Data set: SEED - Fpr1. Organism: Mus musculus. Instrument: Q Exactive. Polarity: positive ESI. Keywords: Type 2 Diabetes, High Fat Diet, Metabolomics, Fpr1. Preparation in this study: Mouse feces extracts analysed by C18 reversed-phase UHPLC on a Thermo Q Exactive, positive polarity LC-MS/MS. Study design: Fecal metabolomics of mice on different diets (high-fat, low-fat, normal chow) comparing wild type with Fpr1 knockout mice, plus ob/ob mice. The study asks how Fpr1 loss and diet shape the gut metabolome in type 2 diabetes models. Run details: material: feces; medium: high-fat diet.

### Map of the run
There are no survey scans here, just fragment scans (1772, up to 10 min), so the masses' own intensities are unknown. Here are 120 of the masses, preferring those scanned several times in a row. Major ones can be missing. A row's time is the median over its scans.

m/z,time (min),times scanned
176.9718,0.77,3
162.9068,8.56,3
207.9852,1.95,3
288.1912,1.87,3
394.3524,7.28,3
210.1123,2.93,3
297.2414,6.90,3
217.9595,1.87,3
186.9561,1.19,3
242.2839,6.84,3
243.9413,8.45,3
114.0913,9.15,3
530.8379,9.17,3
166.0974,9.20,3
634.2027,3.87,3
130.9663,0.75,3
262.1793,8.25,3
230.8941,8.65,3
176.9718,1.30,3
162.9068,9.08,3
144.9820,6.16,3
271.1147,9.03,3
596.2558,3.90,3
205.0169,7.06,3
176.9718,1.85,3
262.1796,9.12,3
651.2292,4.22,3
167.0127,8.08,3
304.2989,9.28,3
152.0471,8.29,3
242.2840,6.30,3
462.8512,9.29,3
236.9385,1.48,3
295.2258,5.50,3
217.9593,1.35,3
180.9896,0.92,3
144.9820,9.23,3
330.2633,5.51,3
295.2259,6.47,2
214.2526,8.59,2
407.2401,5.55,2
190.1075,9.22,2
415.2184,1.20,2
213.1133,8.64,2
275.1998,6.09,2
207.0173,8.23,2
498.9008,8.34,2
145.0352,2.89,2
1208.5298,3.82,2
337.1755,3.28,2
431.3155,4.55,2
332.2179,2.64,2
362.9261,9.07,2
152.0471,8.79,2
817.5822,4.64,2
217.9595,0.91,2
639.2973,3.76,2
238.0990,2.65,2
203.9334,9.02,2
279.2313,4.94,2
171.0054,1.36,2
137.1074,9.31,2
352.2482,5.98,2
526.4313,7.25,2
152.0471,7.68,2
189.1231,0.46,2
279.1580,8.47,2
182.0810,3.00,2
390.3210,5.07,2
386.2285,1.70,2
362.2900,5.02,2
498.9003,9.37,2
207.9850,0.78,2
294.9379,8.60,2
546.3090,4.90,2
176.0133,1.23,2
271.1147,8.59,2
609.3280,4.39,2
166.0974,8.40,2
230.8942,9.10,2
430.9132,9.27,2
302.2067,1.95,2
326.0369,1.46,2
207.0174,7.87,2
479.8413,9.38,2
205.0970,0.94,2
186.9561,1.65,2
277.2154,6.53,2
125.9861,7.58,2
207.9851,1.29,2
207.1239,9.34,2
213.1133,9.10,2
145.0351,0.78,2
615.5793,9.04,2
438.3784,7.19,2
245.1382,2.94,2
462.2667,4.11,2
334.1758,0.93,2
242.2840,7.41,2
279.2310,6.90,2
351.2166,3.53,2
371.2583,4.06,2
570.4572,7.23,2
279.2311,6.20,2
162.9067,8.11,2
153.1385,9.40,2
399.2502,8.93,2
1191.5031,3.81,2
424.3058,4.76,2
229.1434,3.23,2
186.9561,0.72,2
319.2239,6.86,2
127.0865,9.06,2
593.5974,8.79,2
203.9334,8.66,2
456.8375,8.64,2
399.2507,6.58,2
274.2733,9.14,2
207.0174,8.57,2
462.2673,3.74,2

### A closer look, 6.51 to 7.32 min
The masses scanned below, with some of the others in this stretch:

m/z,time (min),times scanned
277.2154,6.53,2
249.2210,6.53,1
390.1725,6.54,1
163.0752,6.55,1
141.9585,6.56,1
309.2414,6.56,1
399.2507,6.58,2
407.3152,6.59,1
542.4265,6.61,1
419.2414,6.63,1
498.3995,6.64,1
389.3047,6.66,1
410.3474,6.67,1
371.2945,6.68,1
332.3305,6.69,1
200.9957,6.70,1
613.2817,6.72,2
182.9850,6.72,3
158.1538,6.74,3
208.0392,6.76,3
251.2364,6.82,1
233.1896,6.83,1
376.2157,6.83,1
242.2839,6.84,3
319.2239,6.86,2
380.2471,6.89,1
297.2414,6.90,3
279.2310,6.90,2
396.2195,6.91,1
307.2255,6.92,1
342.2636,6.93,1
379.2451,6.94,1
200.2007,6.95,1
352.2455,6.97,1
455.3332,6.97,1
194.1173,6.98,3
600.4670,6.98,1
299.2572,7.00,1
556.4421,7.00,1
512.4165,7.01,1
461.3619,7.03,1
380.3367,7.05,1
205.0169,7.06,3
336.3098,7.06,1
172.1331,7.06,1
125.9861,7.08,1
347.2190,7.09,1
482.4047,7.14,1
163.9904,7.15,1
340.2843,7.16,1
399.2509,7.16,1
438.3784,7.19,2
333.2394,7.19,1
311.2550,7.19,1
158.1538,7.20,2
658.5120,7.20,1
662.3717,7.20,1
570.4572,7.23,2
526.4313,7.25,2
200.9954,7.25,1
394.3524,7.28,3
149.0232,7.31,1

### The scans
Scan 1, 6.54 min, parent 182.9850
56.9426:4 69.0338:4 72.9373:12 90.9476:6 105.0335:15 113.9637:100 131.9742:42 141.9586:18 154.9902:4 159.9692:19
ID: Likely inorganic or metal-containing ion.

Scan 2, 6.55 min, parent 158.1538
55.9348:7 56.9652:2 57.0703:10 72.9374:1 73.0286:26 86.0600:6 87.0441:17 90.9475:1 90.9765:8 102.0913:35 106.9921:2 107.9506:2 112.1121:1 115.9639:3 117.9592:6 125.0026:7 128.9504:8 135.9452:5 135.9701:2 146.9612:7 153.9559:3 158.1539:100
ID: C9H20NO+; most likely C9H19NO as [M+H]+. No structure assigned.

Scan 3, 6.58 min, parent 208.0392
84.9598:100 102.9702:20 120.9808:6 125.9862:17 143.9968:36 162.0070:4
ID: Probably not a sample metabolite as such: calcium adduct ion, CaC7H10N3O2+.

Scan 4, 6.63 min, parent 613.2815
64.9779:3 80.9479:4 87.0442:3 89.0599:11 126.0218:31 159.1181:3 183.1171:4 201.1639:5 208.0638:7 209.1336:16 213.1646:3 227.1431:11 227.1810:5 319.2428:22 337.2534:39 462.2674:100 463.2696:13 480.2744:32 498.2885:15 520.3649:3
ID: Ion formula C26H49N2O10S2+; adduct and structure open. Likely class: Steroids and steroid derivatives.
Fragment ions:
- 337.2534 C24H33O+
- 319.2428 C24H31+
- 227.1431 C16H19O+
- 208.0638 C7H14NO4S+
- 201.1639 C15H21+
- 183.1171 C14H15+
- 126.0218 C2H8NO3S+
- 89.0599 C4H9O2+

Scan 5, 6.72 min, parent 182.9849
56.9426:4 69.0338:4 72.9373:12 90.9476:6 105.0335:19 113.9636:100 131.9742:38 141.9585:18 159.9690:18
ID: Likely inorganic or metal-containing ion.

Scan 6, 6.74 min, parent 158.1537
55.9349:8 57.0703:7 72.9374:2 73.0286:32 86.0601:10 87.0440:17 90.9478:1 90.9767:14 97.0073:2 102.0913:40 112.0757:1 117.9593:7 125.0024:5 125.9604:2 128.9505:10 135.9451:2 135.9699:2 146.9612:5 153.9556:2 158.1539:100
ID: C9H20NO+; most likely C9H19NO as [M+H]+. No structure assigned.

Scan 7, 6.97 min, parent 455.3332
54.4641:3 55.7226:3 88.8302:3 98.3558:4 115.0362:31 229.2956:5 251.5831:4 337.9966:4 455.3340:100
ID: C24H48NaO6+; most likely C24H48O6 as [M+Na]+. No structure assigned. A better scan would help confirm this.
Fragment ions:
- 455.3340 precursor
- 115.0362 C3H8NaO3+

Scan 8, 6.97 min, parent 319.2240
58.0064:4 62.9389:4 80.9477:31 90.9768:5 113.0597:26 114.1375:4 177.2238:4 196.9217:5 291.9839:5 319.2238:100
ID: Ion formula C18H32NaO3+; adduct and structure open. This ion alone may not settle the call.

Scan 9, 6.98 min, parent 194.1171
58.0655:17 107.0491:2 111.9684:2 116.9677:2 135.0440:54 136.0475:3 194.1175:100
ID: [M]+ of C11H16NO2; best candidate, uncertain: (4-carboxyphenyl)methyl-trimethylazanium, C[N+](C)(C)Cc1ccc(C(=O)O)cc1.
Fragment ions:
- 194.1175 precursor
- 135.0440 C8H7O2+ (C3H9N lost)
- 107.0491 C7H7O+ (C4H9NO lost)
- 58.0655 C3H8N+ (C8H8O2 lost)
Ranked candidates for C11H16NO2 [M]+:
- 58% (4-carboxyphenyl)methyl-trimethylazanium, C[N+](C)(C)Cc1ccc(C(=O)O)cc1
- 6% (3-carboxyphenyl)methyl-trimethylazanium, C[N+](C)(C)Cc1cccc(C(=O)O)c1
- 36% other

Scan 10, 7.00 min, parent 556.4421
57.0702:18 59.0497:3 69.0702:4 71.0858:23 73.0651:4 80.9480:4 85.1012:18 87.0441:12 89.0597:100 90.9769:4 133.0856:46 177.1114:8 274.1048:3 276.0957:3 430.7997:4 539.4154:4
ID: [M+NH4]+ of C28H58O9; probably Octaethylene glycol monododecyl ether, CCCCCCCCCCCCOCCOCCOCCOCCOCCOCCOCCOCCO or a near isomer.
Fragment ions:
- 539.4154 C28H59O9+ (NH3 lost)
- 177.1114 C8H17O4+
- 133.0856 C6H13O3+
- 89.0597 C4H9O2+
- 87.0441 C4H7O2+
- 85.1012 C6H13+
- 73.0651 C4H9O+
- 71.0858 C5H11+
- 57.0702 C4H9+

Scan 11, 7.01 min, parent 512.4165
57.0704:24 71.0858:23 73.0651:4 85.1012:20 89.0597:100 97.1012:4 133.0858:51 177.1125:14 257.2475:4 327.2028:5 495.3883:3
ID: [M+NH4]+ of C26H54O8; a weak lead is Dodecylheptaglycol, CCCCCCCCCCCCOCCOCCOCCOCCOCCOCCOCCO or something close to it.
Fragment ions:
- 177.1125 C8H17O4+
- 133.0858 C6H13O3+
- 97.1012 C7H13+
- 89.0597 C4H9O2+
- 85.1012 C6H13+
- 71.0858 C5H11+
- 57.0704 C4H9+

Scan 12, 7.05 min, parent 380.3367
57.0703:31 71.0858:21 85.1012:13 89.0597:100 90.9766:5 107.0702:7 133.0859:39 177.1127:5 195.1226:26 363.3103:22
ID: [M+NH4]+ of C20H42O5; probably 3,6,9,12-Tetraoxatetracosan-1-ol, CCCCCCCCCCCCOCCOCCOCCOCCO or a near isomer.
Fragment ions:
- 363.3103 C20H43O5+ (NH3 lost)
- 195.1226 C8H19O5+ (C12H27N lost)
- 107.0702 C4H11O3+
- 85.1012 C6H13+
- 71.0858 C5H11+
- 57.0703 C4H9+

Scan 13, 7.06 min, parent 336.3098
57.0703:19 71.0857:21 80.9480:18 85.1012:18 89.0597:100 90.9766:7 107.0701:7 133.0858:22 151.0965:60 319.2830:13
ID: [M+NH4]+ of C18H38O4; probably Triethylene Glycol Monododecyl Ether, CCCCCCCCCCCCOCCOCCOCCO or a near isomer.
Fragment ions:
- 319.2830 C18H39O4+ (NH3 lost)
- 151.0965 C6H15O4+ (C12H27N lost)
- 107.0701 C4H11O3+
- 85.1012 C6H13+
- 71.0857 C5H11+
- 57.0703 C4H9+

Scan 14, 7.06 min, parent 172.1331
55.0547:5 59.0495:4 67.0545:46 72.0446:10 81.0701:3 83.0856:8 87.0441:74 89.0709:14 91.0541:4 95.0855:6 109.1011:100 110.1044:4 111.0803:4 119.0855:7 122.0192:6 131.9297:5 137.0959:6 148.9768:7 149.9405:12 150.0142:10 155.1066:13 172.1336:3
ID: C9H18NO2+; most likely C9H14O2 as [M+NH4]+. No structure assigned.
Fragment ions:
- 172.1336 precursor
- 155.1066 C9H15O2+ (NH3 lost)
- 137.0959 C9H13O+ (H2O + NH3 lost)
- 119.0855 C9H11+ (2 H2O + NH3 lost)
- 111.0803 C7H11O+ (C2H7NO lost)
- 109.1011 C8H13+ (CH5NO2 lost)
- 95.0855 C7H11+ (C2H7NO2 lost)
- 87.0441 C4H7O2+ (C5H11N lost)
- 83.0856 C6H11+ (C3H7NO2 lost)
- 67.0545 C5H7+ (C4H11NO2 lost)
- 55.0547 C4H7+ (C5H11NO2 lost)

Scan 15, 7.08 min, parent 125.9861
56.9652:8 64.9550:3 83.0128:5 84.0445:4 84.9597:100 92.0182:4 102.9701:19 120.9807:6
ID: Probably not a sample metabolite as such: calcium adduct ion, CaC3H4NO2+.

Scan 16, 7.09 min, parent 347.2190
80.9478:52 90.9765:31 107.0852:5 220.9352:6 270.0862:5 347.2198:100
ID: Ion formula C19H32NaO4+; adduct and structure open. This ion alone may not settle the call.

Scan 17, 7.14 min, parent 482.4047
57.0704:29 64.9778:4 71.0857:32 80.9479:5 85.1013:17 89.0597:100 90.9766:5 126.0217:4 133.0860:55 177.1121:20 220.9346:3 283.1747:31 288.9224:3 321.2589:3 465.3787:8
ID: C25H56NO7+; most likely C25H52O7 as [M+NH4]+. No structure assigned.
Fragment ions:
- 465.3787 C25H53O7+ (NH3 lost)
- 283.1747 C12H27O7+ (C13H29N lost)
- 85.1013 C6H13+
- 71.0857 C5H11+
- 57.0704 C4H9+
Ranked candidates for C25H52O7 [M+NH4]+:
- 28% CCCCCCCCCCCCCOCCOCCOCCOCCOCCOCCO
- 6% CCCCCCCCCCCC(C)OCCOCCOCCOCCOCCOCCO (in silico)
- 66% other

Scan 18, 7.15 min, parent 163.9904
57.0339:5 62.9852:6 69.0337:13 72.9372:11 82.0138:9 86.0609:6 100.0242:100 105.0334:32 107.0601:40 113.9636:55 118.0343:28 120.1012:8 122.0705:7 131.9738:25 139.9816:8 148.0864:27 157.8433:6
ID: Probably not a sample metabolite as such: iron adduct ion, FeC5H6N3+.

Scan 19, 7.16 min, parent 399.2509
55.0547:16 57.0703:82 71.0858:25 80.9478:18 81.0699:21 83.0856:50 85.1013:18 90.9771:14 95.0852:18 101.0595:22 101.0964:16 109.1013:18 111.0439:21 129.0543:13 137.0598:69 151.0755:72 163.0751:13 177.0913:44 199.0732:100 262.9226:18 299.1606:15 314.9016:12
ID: [M+H]+ of C18H39O7P; best candidate, uncertain: Tri(butoxyethyl)phosphate, CCCCOCCOP(=O)(OCCOCCCC)OCCOCCCC. A better scan would help confirm this.
Fragment ions:
- 299.1606 C12H28O6P+ (C6H12O lost)
- 199.0732 C6H16O5P+
- 177.0913 C11H13O2+
- 163.0751 C10H11O2+
- 151.0755 C9H11O2+
- 137.0598 C8H9O2+
- 129.0543 C6H9O3+
- 111.0439 C6H7O2+
- 109.1013 C8H13+
- 101.0964 C6H13O+
- 101.0595 C5H9O2+
- 95.0852 C7H11+
- 85.1013 C6H13+
- 83.0856 C6H11+
- 81.0699 C6H9+
- 71.0858 C5H11+
- 57.0703 C4H9+
- 55.0547 C4H7+
Ranked candidates for C18H39O7P [M+H]+:
- 66% Tri(butoxyethyl)phosphate, CCCCOCCOP(=O)(OCCOCCCC)OCCOCCCC
- 34% other

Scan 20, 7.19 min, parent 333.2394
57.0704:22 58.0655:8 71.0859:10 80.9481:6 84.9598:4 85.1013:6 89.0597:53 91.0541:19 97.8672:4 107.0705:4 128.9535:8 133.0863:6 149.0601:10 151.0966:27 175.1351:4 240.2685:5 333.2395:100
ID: Best ion formula, uncertain: C19H34NaO3+. This ion alone may not settle the call.
Fragment ions:
- 333.2395 precursor
- 107.0705 C4H11O3+
- 91.0541 C7H7+
- 85.1013 C6H13+
- 71.0859 C5H11+
- 57.0704 C4H9+

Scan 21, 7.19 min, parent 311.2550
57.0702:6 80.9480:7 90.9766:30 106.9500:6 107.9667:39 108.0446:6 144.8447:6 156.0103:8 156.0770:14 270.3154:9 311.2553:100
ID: Small ions: 108.0446 C6H6NO+, 57.0702 C4H9+.

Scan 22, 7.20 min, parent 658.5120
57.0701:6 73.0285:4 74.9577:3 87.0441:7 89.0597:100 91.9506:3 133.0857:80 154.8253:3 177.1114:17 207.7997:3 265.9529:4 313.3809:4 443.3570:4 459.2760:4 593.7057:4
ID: C33H72NO11+; most likely C33H68O11 as [M+NH4]+. No structure assigned.
Fragment ions:
- 177.1114 C8H17O4+
- 133.0857 C6H13O3+
- 89.0597 C4H9O2+
- 87.0441 C4H7O2+
- 57.0701 C4H9+
Ranked candidates for C33H68O11 [M+NH4]+:
- 23% C13-Alcohol-10-ethoxylate, CCCCCCCCCCCCCOCCOCCOCCOCCOCCOCCOCCOCCOCCOCCO
- 20% CCCCCCCCCCCC(C)OCCOCCOCCOCCOCCOCCOCCOCCOCCOCCO
- 5% CC(C)CCCCCCCCCCOCCOCCOCCOCCOCCOCCOCCOCCOCCOCCO
- 52% other

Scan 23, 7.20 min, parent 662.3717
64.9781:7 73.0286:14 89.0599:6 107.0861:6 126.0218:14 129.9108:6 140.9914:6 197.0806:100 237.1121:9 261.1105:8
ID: Small ions: 107.0861 C8H11+, 89.0599 C4H9O2+, 73.0286 C3H5O2+.

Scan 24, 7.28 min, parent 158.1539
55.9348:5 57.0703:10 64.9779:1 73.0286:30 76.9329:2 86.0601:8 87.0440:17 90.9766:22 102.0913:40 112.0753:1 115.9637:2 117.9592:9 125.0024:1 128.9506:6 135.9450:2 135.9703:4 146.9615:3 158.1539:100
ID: Best ion formula, uncertain: C9H20NO+.

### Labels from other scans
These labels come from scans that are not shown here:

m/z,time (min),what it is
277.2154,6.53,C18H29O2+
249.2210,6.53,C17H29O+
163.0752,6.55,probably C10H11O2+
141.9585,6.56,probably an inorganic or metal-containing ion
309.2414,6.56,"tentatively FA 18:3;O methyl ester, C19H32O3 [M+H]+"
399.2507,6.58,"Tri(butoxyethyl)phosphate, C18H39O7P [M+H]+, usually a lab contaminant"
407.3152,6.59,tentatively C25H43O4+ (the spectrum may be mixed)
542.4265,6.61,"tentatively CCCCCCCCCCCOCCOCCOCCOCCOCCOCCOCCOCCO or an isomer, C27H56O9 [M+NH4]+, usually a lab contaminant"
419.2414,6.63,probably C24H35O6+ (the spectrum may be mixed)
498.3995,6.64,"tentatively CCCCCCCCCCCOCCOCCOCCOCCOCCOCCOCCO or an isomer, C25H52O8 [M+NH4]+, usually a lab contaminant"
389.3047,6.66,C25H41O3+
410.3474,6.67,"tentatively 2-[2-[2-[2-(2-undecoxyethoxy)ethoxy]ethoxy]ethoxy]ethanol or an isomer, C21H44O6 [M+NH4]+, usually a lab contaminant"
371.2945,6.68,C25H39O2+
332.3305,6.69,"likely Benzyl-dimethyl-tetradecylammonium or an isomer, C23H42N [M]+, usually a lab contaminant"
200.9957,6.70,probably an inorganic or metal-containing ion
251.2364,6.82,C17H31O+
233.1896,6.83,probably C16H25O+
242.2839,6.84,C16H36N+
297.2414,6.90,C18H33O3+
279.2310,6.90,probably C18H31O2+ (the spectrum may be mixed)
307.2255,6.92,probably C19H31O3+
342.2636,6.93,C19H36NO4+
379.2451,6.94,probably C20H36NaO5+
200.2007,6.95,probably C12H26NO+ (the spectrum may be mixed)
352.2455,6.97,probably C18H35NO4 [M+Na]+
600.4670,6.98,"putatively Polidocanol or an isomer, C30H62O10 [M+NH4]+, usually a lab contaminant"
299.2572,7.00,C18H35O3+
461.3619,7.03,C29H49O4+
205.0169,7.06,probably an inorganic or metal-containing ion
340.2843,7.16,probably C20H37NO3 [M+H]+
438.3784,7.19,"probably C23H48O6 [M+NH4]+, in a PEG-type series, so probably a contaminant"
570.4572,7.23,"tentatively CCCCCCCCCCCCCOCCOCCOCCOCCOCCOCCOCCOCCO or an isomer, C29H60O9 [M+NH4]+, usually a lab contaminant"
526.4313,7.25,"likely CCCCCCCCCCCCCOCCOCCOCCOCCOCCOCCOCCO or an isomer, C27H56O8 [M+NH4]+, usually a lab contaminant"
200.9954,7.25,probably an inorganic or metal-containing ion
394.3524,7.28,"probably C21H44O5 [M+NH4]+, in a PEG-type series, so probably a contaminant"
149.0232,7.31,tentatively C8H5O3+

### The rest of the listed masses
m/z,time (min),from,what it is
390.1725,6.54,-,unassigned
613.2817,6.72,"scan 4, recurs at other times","C26H49N2O10S2+ (perhaps background, or a peak's tail)"
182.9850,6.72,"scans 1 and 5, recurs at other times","probably an inorganic or metal-containing ion (perhaps background, or a peak's tail)"
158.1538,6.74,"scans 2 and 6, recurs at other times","probably C9H19NO [M+H]+ (perhaps background, or a peak's tail)"
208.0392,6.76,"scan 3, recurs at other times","probably a calcium adduct ion (perhaps background, or a peak's tail)"
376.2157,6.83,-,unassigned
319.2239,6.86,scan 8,probably C18H32NaO3+
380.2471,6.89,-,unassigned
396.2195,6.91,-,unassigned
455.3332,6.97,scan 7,probably C24H48O6 [M+Na]+
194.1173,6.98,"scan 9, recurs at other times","tentatively (4-carboxyphenyl)methyl-trimethylazanium, C11H16NO2 [M]+, usually a lab contaminant (perhaps background, or a peak's tail)"
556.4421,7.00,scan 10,"likely Octaethylene glycol monododecyl ether or an isomer, C28H58O9 [M+NH4]+, usually a lab contaminant"
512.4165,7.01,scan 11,"tentatively Dodecylheptaglycol or an isomer, C26H54O8 [M+NH4]+, usually a lab contaminant"
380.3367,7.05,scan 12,"likely 3,6,9,12-Tetraoxatetracosan-1-ol or an isomer, C20H42O5 [M+NH4]+, usually a lab contaminant"
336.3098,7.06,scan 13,"likely Triethylene Glycol Monododecyl Ether or an isomer, C18H38O4 [M+NH4]+, usually a lab contaminant"
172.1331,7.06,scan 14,probably C9H14O2 [M+NH4]+
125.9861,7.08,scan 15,probably a calcium adduct ion
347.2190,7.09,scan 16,probably C19H32NaO4+
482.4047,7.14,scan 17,"probably C25H52O7 [M+NH4]+, in a PEG-type series, so probably a contaminant"
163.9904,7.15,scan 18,probably an iron adduct ion
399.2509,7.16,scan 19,"tentatively Tri(butoxyethyl)phosphate, C18H39O7P [M+H]+, usually a lab contaminant"
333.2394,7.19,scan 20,tentatively C19H34NaO3+
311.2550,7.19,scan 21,unassigned
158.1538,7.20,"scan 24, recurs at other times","tentatively C9H20NO+ (perhaps background, or a peak's tail)"
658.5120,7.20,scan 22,probably C33H68O11 [M+NH4]+
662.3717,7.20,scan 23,unassigned